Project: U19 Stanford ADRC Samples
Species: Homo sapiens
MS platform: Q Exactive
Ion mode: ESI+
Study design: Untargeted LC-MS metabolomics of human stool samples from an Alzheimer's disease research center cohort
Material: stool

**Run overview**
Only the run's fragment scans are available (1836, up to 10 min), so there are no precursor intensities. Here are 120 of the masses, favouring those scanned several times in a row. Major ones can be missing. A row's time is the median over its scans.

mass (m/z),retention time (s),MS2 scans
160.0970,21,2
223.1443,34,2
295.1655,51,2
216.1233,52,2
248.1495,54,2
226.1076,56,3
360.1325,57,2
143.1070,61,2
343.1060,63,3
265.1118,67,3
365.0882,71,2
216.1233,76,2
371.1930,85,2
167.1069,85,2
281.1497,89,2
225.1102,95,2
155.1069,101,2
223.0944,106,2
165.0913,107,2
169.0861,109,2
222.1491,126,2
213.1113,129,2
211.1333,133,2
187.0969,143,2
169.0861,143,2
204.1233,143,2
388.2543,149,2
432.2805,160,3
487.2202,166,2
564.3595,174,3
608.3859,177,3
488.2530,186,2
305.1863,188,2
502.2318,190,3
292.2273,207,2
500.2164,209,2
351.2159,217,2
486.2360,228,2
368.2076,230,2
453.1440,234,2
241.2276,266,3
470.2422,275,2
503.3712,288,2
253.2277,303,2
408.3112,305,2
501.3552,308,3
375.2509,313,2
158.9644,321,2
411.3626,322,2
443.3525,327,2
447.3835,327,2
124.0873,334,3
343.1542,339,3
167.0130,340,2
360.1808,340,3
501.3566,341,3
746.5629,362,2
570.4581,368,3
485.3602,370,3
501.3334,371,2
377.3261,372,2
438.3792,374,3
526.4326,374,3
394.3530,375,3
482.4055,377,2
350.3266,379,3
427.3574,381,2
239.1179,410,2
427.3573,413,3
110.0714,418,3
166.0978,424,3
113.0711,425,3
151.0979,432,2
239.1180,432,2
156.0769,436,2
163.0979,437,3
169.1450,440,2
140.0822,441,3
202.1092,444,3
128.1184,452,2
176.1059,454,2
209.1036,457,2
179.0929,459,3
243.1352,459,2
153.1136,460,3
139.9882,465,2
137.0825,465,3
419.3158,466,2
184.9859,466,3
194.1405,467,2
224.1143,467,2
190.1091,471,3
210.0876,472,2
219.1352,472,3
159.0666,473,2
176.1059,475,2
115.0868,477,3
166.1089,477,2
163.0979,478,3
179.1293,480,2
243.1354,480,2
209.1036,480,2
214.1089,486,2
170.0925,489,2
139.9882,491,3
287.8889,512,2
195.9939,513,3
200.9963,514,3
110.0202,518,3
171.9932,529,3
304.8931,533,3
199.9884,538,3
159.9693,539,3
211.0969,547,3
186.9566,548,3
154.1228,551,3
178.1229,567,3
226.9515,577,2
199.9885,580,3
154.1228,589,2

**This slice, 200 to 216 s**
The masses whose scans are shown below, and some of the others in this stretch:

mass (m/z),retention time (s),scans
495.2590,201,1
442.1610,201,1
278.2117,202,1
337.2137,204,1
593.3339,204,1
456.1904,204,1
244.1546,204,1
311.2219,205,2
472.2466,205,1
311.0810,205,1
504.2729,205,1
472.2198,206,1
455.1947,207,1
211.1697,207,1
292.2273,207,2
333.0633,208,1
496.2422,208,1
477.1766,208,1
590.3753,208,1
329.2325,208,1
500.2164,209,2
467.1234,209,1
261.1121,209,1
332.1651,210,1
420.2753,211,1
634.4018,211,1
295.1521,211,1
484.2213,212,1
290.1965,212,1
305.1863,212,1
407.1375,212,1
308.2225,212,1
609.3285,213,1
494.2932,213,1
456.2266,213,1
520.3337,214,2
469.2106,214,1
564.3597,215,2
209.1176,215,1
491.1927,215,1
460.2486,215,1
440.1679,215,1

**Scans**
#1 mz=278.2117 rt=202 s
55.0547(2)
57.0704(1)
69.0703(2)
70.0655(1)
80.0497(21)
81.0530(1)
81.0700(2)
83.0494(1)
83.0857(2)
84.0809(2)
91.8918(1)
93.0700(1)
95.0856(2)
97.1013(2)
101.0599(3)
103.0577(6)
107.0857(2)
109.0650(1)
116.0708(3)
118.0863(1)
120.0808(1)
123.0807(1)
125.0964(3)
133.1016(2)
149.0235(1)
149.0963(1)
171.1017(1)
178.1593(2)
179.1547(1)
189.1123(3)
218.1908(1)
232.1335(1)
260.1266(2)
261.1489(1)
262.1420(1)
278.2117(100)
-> Likely formula C17H28NO2 ([M]+, ion C17H28NO2+).
Chance of each structure for C17H28NO2 [M]+:
- 12-pyridin-1-ium-1-yldodecanoic acid, O=C(O)CCCCCCCCCCC[n+]1ccccc1 (0.40)
- something else (0.60)
Peak assignments:
- 278.2117: C17H28NO2+ (precursor)
- 218.1908: C15H24N+ loss of C2H4O2
- 178.1593: C12H20N+
- 149.0963: C10H13O+
- 133.1016: C10H13+
- 125.0964: C8H13O+
- 123.0807: C8H11O+
- 120.0808: C8H10N+
- 118.0863: C5H12NO2+
- 116.0708: C5H10NO2+
- 109.0650: C7H9O+
- 107.0857: C8H11+
- 101.0599: C5H9O2+
- 97.1013: C7H13+
- 95.0856: C7H11+
- 93.0700: C7H9+
- 84.0809: C5H10N+
- 83.0857: C6H11+
- 83.0494: C5H7O+
- 81.0700: C6H9+
- 80.0497: C5H6N+
- 70.0655: C4H8N+
- 69.0703: C5H9+
- 57.0704: C4H9+
- 55.0547: C4H7+

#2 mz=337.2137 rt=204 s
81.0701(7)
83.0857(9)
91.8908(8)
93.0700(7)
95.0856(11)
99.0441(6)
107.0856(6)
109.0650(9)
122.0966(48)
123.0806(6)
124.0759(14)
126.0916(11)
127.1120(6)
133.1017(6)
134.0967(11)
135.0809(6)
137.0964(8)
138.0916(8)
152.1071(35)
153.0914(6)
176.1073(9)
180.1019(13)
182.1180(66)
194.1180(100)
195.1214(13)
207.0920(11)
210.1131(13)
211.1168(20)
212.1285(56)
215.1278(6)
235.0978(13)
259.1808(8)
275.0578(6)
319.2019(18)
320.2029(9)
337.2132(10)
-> Candidate ion formulas, none certain: C18H29N2O4+ 0.57. The first would be C18H28N2O4 as [M+H]+. Under C18H29N2O4+: fragment formulas: 319.2019 C18H27N2O3+, 259.1808 C16H23N2O+, 235.0978 C13H15O4+, 215.1278 C11H19O4+, 212.1285 C11H18NO3+, 210.1131 C11H16NO3+, 194.1180 C11H16NO2+, 182.1180 C10H16NO2+, 180.1019 C10H14NO2+, 176.1073 C11H14NO+, 153.0914 C9H13O2+, 152.1071 C9H14NO+, 138.0916 C8H12NO+, 137.0964 C9H13O+, 135.0809 C9H11O+, 134.0967 C9H12N+, 133.1017 C10H13+, 127.1120 C8H15O+, 126.0916 C7H12NO+, 124.0759 C7H10NO+, 123.0806 C8H11O+, 122.0966 C8H12N+, 109.0650 C7H9O+, 107.0856 C8H11+, 99.0441 C5H7O2+, 95.0856 C7H11+, 93.0700 C7H9+, 83.0857 C6H11+, 81.0701 C6H9+.

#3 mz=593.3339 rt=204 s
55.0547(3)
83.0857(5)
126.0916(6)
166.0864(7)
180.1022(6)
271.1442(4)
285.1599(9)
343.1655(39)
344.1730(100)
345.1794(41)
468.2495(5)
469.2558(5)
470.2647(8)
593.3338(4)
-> Likely formula C33H44N4O6 ([M+H]+, ion C33H45N4O6+). Likely class: Tetrapyrroles and derivatives.
Chance of each structure for C33H44N4O6 [M+H]+:
- CCC1=C(C)C(Cc2[nH]c(C=C3N=C(CC4NC(=O)C(C)C4CC)C(C)=C3CCC(=O)O)c(CCC(=O)O)c2C)NC1=O (in silico) (0.16)
- something else (0.84)
Peak assignments:
- 593.3338: C33H45N4O6+ (precursor)
- 470.2647: C26H36N3O5+
- 468.2495: C26H34N3O5+
- 344.1730: C19H24N2O4+•
- 343.1655: C19H23N2O4+
- 285.1599: C17H21N2O2+
- 271.1442: C16H19N2O2+
- 180.1022: C10H14NO2+
- 166.0864: C9H12NO2+
- 126.0916: C7H12NO+
- 83.0857: C6H11+

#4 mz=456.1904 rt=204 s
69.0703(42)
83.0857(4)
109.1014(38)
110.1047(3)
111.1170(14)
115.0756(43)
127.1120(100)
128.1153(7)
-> By mass alone: 127.1120 C8H15O+, 115.0756 C6H11O2+, 111.1170 C8H15+, 109.1014 C8H13+, 69.0703 C5H9+. Candidate ion formulas, none certain: C18H34NO10S+ 0.33.

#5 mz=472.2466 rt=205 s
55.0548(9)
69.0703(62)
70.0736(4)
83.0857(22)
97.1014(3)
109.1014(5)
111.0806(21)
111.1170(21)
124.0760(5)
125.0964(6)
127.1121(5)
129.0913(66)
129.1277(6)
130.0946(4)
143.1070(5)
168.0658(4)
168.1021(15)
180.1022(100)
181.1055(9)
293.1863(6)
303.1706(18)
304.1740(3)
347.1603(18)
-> Best ion formula, uncertain: C25H34N3O6+. This scan alone may not settle the call.
Peak assignments:
- 347.1603: C18H23N2O5+
- 303.1706: C17H23N2O3+
- 293.1863: C16H25N2O3+
- 180.1022: C10H14NO2+
- 168.1021: C9H14NO2+
- 168.0658: C8H10NO3+
- 143.1070: C8H15O2+
- 129.1277: C8H17O+
- 129.0913: C7H13O2+
- 127.1121: C8H15O+
- 125.0964: C8H13O+
- 124.0760: C7H10NO+
- 111.1170: C8H15+
- 111.0806: C7H11O+
- 109.1014: C8H13+
- 83.0857: C6H11+
- 69.0703: C5H9+
- 55.0548: C4H7+

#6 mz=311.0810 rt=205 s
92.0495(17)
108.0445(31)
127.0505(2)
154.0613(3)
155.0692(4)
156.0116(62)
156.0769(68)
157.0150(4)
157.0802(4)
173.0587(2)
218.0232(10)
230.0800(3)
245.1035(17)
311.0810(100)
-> Level 2: Sulfadimethoxine | C12H14N4O4S | [M+H]+ | COc1cc(NS(=O)(=O)c2ccc(N)cc2)nc(OC)n1 The spectrum does not separate it from Sulfadoxine (COc1ncnc(NS(=O)(=O)c2ccc(N)cc2)c1OC).
Peak assignments:
- 311.0810: C12H15N4O4S+ (precursor)
- 245.1035: C12H13N4O2+ loss of H2O2S
- 218.0232: C6H8N3O4S+ loss of C6H7N
- 156.0769: C6H10N3O2+
- 156.0116: C6H6NO2S+
- 154.0613: C6H8N3O2+
- 127.0505: C5H7N2O2+
- 108.0445: C6H6NO+
- 92.0495: C6H6N+

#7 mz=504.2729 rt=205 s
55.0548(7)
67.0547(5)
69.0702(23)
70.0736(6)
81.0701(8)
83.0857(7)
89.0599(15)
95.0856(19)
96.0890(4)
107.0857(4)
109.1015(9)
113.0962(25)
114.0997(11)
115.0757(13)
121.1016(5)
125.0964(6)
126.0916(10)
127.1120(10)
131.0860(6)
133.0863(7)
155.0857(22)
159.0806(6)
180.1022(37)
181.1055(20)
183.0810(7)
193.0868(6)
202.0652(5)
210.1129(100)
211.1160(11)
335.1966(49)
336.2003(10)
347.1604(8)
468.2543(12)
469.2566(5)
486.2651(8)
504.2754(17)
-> By mass alone: 155.0857 C12H11+, 133.0863 C6H13O3+, 131.0860 C10H11+, 127.1120 C8H15O+, 126.0916 C7H12NO+, 125.0964 C8H13O+, 115.0757 C6H11O2+, 113.0962 C7H13O+, 109.1015 C8H13+, 95.0856 C7H11+, 89.0599 C4H9O2+, 83.0857 C6H11+, 81.0701 C6H9+, 69.0702 C5H9+, 67.0547 C5H7+, 55.0548 C4H7+. Possible markers: 89.0599 (polyethylene glycol unit). Candidate ion formulas, none certain: C25H47NO3PS2+ 0.47.

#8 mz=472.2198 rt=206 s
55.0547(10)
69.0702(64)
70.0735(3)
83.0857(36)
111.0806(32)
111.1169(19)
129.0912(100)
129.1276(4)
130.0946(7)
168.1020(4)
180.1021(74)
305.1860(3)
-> By mass alone: 129.0912 C7H13O2+, 111.1169 C8H15+, 111.0806 C7H11O+, 83.0857 C6H11+, 69.0702 C5H9+, 55.0547 C4H7+.

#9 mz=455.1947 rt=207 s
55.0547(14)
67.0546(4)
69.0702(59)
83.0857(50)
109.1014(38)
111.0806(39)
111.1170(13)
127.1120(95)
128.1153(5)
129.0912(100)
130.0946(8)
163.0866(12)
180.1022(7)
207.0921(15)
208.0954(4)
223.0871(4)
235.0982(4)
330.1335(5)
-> By mass alone: 129.0912 C7H13O2+, 127.1120 C8H15O+, 111.1170 C8H15+, 111.0806 C7H11O+, 109.1014 C8H13+, 83.0857 C6H11+, 69.0702 C5H9+, 55.0547 C4H7+. Candidate ion formulas, none certain: C26H28N2NaO4+ 0.13.

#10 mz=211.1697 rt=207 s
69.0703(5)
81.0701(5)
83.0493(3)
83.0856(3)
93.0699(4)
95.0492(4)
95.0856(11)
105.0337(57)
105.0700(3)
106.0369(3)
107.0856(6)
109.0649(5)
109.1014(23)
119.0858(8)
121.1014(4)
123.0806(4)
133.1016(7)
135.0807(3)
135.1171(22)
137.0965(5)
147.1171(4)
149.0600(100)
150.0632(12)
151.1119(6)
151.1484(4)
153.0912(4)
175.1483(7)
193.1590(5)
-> Likely formula C13H22O2 ([M+H]+, ion C13H23O2+). Much of the strong signal is not assigned to this ion.

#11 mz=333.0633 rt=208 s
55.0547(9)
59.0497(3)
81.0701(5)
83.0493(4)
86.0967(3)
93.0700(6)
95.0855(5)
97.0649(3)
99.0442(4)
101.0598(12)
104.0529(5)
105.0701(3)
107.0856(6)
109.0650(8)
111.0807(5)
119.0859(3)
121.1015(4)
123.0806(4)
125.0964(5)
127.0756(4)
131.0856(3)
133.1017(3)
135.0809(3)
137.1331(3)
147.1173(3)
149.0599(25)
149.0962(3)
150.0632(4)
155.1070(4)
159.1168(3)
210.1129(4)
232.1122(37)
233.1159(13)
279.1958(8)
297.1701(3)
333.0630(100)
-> Appears at about the same time as scan 6, and together they fit one molecule, C12H14N4O4S, as [M+H]+ there and [M+Na]+ here. That would make the ion C12H14N4NaO4S+.
Peak assignments:
- 333.0630: C12H14N4NaO4S+ (precursor)
- 149.0962: C10H13O+
- 149.0599: C9H9O2+
- 135.0809: C9H11O+
- 133.1017: C10H13+
- 131.0856: C10H11+
- 127.0756: C7H11O2+
- 125.0964: C8H13O+
- 123.0806: C8H11O+
- 121.1015: C9H13+
- 119.0859: C9H11+
- 111.0807: C7H11O+
- 109.0650: C7H9O+
- 107.0856: C8H11+
- 105.0701: C8H9+
- 104.0529: C4H10NS+
- 101.0598: C5H9O2+
- 99.0442: C5H7O2+
- 97.0649: C6H9O+
- 95.0855: C7H11+
- 93.0700: C7H9+
- 83.0493: C5H7O+
- 81.0701: C6H9+
- 59.0497: C3H7O+
- 55.0547: C4H7+

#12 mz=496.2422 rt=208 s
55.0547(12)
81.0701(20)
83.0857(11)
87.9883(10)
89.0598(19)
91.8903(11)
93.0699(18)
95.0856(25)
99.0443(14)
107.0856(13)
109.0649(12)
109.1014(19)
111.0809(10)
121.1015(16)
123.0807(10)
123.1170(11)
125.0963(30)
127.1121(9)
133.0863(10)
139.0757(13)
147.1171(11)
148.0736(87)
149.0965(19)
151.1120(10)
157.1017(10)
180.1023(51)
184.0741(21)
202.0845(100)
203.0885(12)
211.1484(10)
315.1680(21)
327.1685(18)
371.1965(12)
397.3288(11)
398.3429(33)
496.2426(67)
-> By mass alone: 157.1017 C12H13+, 151.1120 C10H15O+, 149.0965 C10H13O+, 147.1171 C11H15+, 139.0757 C8H11O2+, 133.0863 C6H13O3+, 127.1121 C8H15O+, 125.0963 C8H13O+, 123.1170 C9H15+, 123.0807 C8H11O+, 121.1015 C9H13+, 111.0809 C7H11O+, 109.1014 C8H13+, 109.0649 C7H9O+, 107.0856 C8H11+, 99.0443 C5H7O2+, 95.0856 C7H11+, 93.0699 C7H9+, 89.0598 C4H9O2+, 83.0857 C6H11+, 81.0701 C6H9+, 55.0547 C4H7+. Possible markers: 89.0598 (polyethylene glycol unit). Candidate ion formulas, none certain: C25H35N3NaO6+ 0.11.

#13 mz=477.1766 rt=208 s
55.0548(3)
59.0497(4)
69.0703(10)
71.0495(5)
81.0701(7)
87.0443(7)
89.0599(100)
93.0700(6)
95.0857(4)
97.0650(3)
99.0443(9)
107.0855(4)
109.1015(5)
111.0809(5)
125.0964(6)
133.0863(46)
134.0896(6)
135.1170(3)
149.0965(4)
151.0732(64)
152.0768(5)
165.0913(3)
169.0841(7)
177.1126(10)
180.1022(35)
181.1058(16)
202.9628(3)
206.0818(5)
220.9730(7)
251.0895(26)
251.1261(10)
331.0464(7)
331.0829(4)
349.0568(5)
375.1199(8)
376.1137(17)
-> By mass alone: 133.0863 C6H13O3+, 125.0964 C8H13O+, 99.0443 C5H7O2+, 93.0700 C7H9+, 89.0599 C4H9O2+, 87.0443 C4H7O2+, 81.0701 C6H9+, 69.0703 C5H9+. Possible markers: 133.0863 (polyethylene glycol unit), 89.0599 (polyethylene glycol unit).

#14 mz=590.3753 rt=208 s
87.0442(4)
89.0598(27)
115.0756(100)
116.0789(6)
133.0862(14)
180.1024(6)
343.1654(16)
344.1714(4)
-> Likely formula C26H52O13 ([M+NH4]+, ion C26H56NO13+).
Chance of each structure for C26H52O13 [M+NH4]+:
- CCCC(=O)OCCOCCOCCOCCOCCOCCOCCOCCOCCOCCOCCO (0.34)
- C=COCCOCCOCCOCCOCCOCCOCCOCCOCCOCCOCCOCCO (0.09)
- CC(C)C(=O)OCCOCCOCCOCCOCCOCCOCCOCCOCCOCCOCCO (in silico) (0.04)
- something else (0.53)
Peak assignments:
- 180.1024: C10H14NO2+
- 133.0862: C6H13O3+
- 115.0756: C6H11O2+
- 89.0598: C4H9O2+

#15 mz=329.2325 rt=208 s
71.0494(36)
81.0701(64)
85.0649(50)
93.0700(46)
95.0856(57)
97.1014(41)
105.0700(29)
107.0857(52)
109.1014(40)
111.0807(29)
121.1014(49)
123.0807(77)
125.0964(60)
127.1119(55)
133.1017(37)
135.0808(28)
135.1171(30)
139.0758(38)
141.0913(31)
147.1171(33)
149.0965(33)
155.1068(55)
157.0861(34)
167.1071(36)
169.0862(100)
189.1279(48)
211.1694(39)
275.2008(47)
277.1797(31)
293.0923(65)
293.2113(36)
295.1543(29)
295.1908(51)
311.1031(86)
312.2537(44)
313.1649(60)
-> Best ion formula, uncertain: C18H33O5+.
Peak assignments:
- 295.1908: C17H27O4+
- 293.2113: C18H29O3+ loss of 2 H2O
- 277.1797: C17H25O3+
- 275.2008: C18H27O2+ loss of 3 H2O
- 211.1694: C13H23O2+
- 169.0862: C9H13O3+
- 167.1071: C10H15O2+
- 157.0861: C8H13O3+
- 155.1068: C9H15O2+
- 149.0965: C10H13O+
- 147.1171: C11H15+
- 141.0913: C8H13O2+
- 139.0758: C8H11O2+
- 135.1171: C10H15+
- 135.0808: C9H11O+
- 133.1017: C10H13+
- 127.1119: C8H15O+
- 125.0964: C8H13O+
- 123.0807: C8H11O+
- 121.1014: C9H13+
- 111.0807: C7H11O+
- 109.1014: C8H13+
- 107.0857: C8H11+
- 105.0700: C8H9+
- 97.1014: C7H13+
- 95.0856: C7H11+
- 93.0700: C7H9+
- 85.0649: C5H9O+
- 81.0701: C6H9+
- 71.0494: C4H7O+

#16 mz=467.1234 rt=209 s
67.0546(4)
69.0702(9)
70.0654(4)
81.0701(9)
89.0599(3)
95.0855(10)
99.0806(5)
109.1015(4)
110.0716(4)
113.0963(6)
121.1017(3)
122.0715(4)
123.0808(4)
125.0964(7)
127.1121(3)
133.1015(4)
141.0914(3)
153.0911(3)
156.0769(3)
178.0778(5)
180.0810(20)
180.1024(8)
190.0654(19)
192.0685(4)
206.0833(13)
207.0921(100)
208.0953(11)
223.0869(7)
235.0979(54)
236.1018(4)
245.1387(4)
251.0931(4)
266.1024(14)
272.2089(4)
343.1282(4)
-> Best ion formula, uncertain: C22H20ClN6O4+.
Chance of each structure for C22H19ClN6O4 [M+H]+:
- O=Cc1c(Cl)nc(C(O)CCC(=O)O)n1Cc1ccc(-c2ccccc2-c2nn[nH]n2)cc1 (in silico) (0.10)
- something else (0.90)
Peak assignments:
- 251.0931: C14H11N4O+
- 235.0979: C14H11N4+
- 223.0869: C14H11N2O+
- 207.0921: C14H11N2+
- 206.0833: C14H10N2+•
- 190.0654: C14H8N+
- 180.1024: C10H14NO2+
- 180.0810: C13H10N+
- 125.0964: C8H13O+
- 123.0808: C8H11O+
- 122.0715: C6H8N3+
- 113.0963: C7H13O+
- 110.0716: C5H8N3+
- 99.0806: C6H11O+
- 95.0855: C7H11+
- 81.0701: C6H9+
- 69.0702: C5H9+

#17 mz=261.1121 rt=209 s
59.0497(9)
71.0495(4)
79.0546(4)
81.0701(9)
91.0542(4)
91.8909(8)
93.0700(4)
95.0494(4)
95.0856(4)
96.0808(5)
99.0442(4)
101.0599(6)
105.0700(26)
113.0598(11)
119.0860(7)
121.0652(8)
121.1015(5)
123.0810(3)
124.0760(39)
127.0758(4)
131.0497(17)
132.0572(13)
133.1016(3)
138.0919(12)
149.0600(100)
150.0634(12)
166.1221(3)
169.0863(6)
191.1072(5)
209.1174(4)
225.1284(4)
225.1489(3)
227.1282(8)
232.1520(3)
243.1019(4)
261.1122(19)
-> Composition C15H17O4+; not identified further.
Peak assignments:
- 261.1122: C15H17O4+ (precursor)
- 191.1072: C12H15O2+ loss of C3H2O2
- 169.0863: C9H13O3+ loss of C6H4O
- 149.0600: C9H9O2+
- 132.0572: C9H8O+•
- 131.0497: C9H7O+
- 127.0758: C7H11O2+
- 121.1015: C9H13+
- 121.0652: C8H9O+
- 119.0860: C9H11+
- 113.0598: C6H9O2+
- 105.0700: C8H9+
- 101.0599: C5H9O2+
- 99.0442: C5H7O2+
- 81.0701: C6H9+
- 71.0495: C4H7O+
- 59.0497: C3H7O+

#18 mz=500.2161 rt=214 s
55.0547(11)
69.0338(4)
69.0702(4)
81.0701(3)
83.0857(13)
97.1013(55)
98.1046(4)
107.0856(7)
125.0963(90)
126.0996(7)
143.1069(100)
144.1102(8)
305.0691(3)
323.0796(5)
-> By mass alone: 143.1069 C8H15O2+, 125.0963 C8H13O+, 107.0856 C8H11+, 97.1013 C7H13+, 83.0857 C6H11+, 55.0547 C4H7+. Candidate ion formulas, none certain: C27H31N3NaO5+ 0.16.

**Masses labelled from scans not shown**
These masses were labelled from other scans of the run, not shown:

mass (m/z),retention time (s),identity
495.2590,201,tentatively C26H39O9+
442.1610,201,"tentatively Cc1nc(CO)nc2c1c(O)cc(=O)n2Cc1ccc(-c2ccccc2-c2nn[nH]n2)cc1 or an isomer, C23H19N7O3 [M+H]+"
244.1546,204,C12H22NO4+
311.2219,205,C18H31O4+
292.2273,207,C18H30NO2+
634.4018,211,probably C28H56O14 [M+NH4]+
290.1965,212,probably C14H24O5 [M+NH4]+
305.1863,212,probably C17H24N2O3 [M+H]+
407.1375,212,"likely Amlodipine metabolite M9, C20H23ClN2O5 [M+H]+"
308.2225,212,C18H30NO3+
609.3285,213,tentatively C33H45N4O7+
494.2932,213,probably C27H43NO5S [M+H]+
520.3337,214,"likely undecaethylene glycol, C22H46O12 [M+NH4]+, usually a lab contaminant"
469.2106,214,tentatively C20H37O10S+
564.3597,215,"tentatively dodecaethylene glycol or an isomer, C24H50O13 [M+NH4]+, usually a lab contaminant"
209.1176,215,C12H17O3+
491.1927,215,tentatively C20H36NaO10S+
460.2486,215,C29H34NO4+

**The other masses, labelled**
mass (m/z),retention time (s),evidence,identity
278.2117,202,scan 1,probably C17H28NO2 [M]+
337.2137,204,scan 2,unlabelled
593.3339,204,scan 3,probably C33H44N4O6 [M+H]+
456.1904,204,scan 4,unlabelled
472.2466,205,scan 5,tentatively C25H34N3O6+
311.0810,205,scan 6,"putatively Sulfadimethoxine or an isomer, C12H14N4O4S [M+H]+, often an added standard"
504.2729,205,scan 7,unlabelled
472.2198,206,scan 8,unlabelled
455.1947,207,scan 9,unlabelled
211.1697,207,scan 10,probably C13H22O2 [M+H]+ (the spectrum may be mixed)
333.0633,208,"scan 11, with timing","probably [M+Na]+ of the molecule that gives 311.0810 (putatively Sulfadimethoxine or an isomer), often an added standard"
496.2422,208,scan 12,unlabelled
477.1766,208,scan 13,unlabelled
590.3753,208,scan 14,probably C26H52O13 [M+NH4]+
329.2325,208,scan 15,tentatively C18H33O5+
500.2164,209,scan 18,unlabelled
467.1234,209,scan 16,tentatively C22H20ClN6O4+
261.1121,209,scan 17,C15H17O4+
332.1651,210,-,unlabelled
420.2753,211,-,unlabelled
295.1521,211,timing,probably [M+Na]+ of the molecule that gives 290.1965 (C14H24O5)
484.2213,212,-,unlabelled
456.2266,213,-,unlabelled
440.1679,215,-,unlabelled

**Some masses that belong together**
- At 205 s, 2 masses probably come from one molecule, putatively Sulfadimethoxine or an isomer (C12H14N4O4S), often an added standard: 311.0810 [M+H]+ and 333.0633 [M+Na]+.
- At 212 s, 2 masses probably come from one molecule, C14H24O5: 290.1965 [M+NH4]+ and 295.1521 [M+Na]+.